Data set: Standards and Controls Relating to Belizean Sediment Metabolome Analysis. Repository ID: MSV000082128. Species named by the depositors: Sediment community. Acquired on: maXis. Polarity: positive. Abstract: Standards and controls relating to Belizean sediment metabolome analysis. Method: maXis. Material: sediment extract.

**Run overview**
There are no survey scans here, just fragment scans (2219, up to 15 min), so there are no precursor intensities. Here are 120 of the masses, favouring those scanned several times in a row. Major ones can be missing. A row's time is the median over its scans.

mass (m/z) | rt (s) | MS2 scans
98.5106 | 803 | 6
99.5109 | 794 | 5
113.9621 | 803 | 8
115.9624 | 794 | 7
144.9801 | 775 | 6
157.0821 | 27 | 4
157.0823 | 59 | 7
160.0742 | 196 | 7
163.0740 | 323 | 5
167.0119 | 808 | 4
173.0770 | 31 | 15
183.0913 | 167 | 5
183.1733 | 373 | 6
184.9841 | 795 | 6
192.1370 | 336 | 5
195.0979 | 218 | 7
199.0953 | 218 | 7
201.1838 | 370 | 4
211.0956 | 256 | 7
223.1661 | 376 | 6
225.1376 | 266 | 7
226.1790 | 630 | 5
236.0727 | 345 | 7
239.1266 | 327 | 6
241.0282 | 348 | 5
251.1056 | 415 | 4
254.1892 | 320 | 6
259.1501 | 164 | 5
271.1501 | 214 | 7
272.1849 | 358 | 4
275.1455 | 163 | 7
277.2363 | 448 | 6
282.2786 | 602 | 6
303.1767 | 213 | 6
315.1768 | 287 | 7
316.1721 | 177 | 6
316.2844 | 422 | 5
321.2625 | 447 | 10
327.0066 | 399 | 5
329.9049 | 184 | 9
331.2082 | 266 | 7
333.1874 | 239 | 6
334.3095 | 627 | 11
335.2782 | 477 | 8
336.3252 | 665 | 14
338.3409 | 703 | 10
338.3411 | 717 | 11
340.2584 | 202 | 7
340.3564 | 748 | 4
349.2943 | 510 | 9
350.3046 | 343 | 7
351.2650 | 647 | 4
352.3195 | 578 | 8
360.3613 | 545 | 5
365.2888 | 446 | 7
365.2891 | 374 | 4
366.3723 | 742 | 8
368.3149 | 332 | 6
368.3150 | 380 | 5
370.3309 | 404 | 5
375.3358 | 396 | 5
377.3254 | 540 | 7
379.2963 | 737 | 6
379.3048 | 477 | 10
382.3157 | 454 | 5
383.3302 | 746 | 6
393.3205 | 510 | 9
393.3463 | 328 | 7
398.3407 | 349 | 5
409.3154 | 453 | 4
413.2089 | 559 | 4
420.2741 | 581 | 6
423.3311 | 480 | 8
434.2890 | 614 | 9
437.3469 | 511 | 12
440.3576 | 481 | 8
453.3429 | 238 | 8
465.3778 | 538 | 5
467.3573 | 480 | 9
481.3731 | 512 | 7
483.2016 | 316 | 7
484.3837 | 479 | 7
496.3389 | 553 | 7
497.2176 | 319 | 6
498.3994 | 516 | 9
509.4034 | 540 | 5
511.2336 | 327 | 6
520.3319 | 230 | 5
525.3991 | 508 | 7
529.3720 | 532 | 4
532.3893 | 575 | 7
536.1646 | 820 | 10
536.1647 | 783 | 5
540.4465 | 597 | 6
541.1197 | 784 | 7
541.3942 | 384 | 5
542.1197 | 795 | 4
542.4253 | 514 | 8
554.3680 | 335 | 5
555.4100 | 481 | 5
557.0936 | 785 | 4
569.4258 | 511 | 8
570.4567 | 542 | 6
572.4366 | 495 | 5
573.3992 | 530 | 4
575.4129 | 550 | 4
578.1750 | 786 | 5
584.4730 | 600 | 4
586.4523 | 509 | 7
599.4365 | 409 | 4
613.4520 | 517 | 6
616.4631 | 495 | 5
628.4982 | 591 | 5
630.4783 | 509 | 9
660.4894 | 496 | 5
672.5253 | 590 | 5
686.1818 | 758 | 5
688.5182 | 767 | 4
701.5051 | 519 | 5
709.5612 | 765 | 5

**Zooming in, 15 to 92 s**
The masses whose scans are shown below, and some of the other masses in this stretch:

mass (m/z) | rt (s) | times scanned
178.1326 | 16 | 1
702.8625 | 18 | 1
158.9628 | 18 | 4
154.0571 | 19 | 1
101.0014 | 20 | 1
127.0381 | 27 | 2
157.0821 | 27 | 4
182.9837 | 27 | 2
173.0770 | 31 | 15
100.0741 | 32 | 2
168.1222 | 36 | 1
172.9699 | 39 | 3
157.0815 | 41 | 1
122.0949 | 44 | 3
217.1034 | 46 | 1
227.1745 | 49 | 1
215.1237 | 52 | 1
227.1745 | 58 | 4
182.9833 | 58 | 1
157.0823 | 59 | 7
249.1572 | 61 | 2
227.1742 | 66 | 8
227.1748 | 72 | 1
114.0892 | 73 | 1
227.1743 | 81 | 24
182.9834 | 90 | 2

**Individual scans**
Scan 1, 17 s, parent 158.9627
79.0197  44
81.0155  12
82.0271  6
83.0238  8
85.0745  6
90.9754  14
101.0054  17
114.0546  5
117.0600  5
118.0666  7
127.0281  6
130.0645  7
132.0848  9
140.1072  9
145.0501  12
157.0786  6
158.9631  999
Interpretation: No confident match or formula.

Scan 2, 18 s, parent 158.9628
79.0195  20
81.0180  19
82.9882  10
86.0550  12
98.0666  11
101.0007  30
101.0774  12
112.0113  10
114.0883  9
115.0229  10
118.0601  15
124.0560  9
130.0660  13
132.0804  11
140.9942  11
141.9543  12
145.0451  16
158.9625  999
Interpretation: Unassigned.

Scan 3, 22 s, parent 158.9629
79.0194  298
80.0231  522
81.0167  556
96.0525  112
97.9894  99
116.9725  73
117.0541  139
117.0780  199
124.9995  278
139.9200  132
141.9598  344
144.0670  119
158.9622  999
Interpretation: Not annotated.

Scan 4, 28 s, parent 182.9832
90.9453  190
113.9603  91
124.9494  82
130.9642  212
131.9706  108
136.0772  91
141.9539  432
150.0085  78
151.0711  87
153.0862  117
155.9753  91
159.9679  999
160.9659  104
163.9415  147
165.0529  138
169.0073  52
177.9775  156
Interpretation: Likely inorganic or metal-containing ion.

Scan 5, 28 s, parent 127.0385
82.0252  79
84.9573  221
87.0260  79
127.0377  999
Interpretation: Ion formula probably C6H7O3+. A better scan would help confirm this.

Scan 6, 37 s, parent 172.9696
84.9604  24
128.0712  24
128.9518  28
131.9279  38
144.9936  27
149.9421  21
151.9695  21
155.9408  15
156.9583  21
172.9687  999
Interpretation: Likely inorganic or metal-containing ion.

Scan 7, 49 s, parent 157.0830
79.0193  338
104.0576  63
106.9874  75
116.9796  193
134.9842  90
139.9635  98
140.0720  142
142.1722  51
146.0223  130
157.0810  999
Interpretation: Ion formula probably C6H14NaO3+.

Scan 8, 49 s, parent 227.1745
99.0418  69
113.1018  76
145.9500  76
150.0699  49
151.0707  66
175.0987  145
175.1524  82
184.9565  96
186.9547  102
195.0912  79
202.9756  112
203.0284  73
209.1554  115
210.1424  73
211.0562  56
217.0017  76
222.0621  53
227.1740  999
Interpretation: Ion formula probably C12H23N2O2+. A better scan would help confirm this.

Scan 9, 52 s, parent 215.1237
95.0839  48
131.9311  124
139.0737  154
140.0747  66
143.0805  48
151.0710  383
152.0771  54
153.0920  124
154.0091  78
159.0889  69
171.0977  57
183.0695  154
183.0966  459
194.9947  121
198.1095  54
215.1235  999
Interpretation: Mass differences fit CH4O to 183.0966. Fragments with one fitting formula: 143.0805 C6H11N2O2+.

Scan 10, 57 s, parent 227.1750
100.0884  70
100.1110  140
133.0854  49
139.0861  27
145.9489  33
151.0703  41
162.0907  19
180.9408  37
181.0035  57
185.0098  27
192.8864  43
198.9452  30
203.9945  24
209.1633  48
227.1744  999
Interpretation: Ion formula C12H23N2O2+; adduct and structure open.

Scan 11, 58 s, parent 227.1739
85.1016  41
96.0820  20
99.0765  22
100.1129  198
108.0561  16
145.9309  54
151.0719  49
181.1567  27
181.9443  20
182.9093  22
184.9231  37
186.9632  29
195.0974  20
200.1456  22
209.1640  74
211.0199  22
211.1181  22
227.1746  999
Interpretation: Ion formula C12H23N2O2+; adduct and structure open. A better scan would help confirm this.

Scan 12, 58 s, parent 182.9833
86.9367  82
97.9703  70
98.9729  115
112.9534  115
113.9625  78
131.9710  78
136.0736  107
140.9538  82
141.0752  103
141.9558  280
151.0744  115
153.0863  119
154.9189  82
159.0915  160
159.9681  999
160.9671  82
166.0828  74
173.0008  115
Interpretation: Likely inorganic or metal-containing ion.

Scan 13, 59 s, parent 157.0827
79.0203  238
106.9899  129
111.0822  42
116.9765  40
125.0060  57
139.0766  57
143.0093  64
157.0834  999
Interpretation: Ion formula probably C6H14NaO3+. This spectrum alone may not be enough to confirm it.

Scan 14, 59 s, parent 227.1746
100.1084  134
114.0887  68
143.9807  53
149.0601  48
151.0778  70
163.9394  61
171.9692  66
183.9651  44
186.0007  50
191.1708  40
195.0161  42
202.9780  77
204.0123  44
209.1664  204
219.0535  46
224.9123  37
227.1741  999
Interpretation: Ion formula C12H23N2O2+; adduct and structure open. A better scan would help confirm this.

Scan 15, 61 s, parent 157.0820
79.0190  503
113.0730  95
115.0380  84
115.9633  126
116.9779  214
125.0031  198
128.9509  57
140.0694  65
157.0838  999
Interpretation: Not annotated.

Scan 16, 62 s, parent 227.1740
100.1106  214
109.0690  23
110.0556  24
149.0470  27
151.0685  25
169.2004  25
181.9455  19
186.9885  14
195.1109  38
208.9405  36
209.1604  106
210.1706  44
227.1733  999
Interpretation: Ion formula C12H23N2O2+; adduct and structure open. A better scan would help confirm this.

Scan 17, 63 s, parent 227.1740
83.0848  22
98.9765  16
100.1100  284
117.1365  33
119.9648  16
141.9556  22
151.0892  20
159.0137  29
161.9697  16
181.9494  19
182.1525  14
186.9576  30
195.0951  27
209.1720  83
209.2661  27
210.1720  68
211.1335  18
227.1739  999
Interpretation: Ion formula C12H23N2O2+; adduct and structure open. A better scan would help confirm this.

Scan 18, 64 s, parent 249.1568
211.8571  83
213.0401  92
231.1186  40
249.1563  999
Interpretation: Ion formula C12H22N2NaO2+; adduct and structure open. This ion alone may not settle the call.

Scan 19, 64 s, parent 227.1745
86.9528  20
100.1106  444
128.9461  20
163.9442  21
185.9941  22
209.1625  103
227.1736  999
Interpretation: Ion C12H23N2O2+, likely [M+H]+ of C12H22N2O2; structure open. A better scan would help confirm this.
Annotated peaks:
- 100.1106 = C6H14N+
- 209.1625 = C12H21N2O+
- 227.1736 = C12H23N2O2+ (precursor)
Chance of each structure for C12H22N2O2 [M+H]+:
- 1,8-diazacyclotetradecane-2,7-dione, O=C1CCCCC(=O)NCCCCCCN1 (0.13)
- none of these (0.87)

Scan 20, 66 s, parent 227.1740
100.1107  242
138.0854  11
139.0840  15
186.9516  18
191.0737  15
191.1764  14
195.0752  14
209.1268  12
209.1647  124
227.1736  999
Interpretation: Ion C12H23N2O2+, likely [M+H]+ of C12H22N2O2; structure open. A better scan would help confirm this.
Annotated peaks:
- 100.1107 = C6H14N+
- 227.1736 = C12H23N2O2+ (precursor)
Chance of each structure for C12H22N2O2 [M+H]+:
- 1,8-diazacyclotetradecane-2,7-dione, O=C1CCCCC(=O)NCCCCCCN1 (0.35)
- none of these (0.65)

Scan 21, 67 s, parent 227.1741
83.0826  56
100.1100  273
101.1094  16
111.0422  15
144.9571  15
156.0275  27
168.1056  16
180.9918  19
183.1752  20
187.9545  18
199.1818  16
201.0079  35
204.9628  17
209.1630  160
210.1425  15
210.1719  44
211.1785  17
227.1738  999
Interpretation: Ion formula C12H23N2O2+; adduct and structure open. A better scan would help confirm this.

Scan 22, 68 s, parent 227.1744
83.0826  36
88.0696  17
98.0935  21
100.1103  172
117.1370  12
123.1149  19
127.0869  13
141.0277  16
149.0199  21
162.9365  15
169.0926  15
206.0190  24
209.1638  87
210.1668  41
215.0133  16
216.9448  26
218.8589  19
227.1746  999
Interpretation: Ion formula C12H23N2O2+; adduct and structure open. A better scan would help confirm this.

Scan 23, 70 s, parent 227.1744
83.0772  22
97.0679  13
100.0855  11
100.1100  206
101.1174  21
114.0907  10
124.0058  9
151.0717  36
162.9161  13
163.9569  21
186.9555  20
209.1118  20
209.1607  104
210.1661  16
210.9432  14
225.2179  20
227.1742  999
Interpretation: Ion formula C12H23N2O2+; adduct and structure open. A better scan would help confirm this.

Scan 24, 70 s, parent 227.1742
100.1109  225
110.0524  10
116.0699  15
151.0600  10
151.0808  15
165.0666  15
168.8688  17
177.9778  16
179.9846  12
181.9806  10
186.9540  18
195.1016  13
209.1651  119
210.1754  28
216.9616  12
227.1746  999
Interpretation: Ion C12H23N2O2+, likely [M+H]+ of C12H22N2O2; structure open. A better scan would help confirm this.
Annotated peaks:
- 100.1109 = C6H14N+
- 116.0699 = C5H10NO2+
- 227.1746 = C12H23N2O2+ (precursor)
Chance of each structure for C12H22N2O2 [M+H]+:
- 1,8-diazacyclotetradecane-2,7-dione, O=C1CCCCC(=O)NCCCCCCN1 (0.13)
- none of these (0.87)

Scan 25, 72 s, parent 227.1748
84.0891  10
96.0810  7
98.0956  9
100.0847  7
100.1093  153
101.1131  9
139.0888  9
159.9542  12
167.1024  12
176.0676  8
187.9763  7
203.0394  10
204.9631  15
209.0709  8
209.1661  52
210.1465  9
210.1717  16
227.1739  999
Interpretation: Ion formula C12H23N2O2+; adduct and structure open. A better scan would help confirm this.

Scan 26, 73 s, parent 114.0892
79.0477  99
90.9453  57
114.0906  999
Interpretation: Ion formula probably C6H12NO+.

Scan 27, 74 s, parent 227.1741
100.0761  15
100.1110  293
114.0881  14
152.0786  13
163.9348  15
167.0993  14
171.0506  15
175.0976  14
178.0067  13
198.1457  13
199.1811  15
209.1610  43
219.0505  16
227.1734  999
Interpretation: Ion C12H23N2O2+, likely [M+H]+ of C12H22N2O2; structure open. A better scan would help confirm this.
Annotated peaks:
- 100.1110 = C6H14N+
- 227.1734 = C12H23N2O2+ (precursor)
Chance of each structure for C12H22N2O2 [M+H]+:
- 1,8-diazacyclotetradecane-2,7-dione, O=C1CCCCC(=O)NCCCCCCN1 (0.31)
- none of these (0.69)

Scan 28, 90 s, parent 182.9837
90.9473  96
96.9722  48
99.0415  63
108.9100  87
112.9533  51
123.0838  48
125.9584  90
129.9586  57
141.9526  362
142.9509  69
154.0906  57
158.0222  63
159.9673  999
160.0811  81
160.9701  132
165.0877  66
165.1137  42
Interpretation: Likely inorganic or metal-containing ion.

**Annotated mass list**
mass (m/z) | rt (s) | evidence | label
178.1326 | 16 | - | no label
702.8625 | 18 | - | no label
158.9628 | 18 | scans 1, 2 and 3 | no label
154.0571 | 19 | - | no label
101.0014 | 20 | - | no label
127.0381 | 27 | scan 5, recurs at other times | tentatively C6H7O3+ (perhaps background, or a peak's tail)
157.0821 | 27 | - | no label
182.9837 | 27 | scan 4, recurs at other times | probably an inorganic or metal-containing ion (perhaps background, or a peak's tail)
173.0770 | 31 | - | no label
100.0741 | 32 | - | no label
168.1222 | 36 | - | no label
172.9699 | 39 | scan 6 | probably an inorganic or metal-containing ion
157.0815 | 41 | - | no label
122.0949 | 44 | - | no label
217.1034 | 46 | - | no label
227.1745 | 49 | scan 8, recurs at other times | tentatively C12H23N2O2+ (perhaps background, or a peak's tail)
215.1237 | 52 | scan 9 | no label
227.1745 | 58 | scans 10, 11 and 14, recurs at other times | probably C12H23N2O2+ (perhaps background, or a peak's tail)
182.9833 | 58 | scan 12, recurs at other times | probably an inorganic or metal-containing ion (perhaps background, or a peak's tail)
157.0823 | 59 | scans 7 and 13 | tentatively C6H14NaO3+
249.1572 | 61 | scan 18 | probably C12H22N2NaO2+
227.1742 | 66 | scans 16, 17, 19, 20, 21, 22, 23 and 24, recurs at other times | probably C12H22N2O2 [M+H]+ (perhaps background, or a peak's tail)
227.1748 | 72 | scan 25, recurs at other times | probably C12H23N2O2+ (perhaps background, or a peak's tail)
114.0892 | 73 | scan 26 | tentatively C6H12NO+
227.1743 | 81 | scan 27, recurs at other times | probably C12H22N2O2 [M+H]+ (perhaps background, or a peak's tail)
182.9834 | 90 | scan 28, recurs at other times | probably an inorganic or metal-containing ion (perhaps background, or a peak's tail)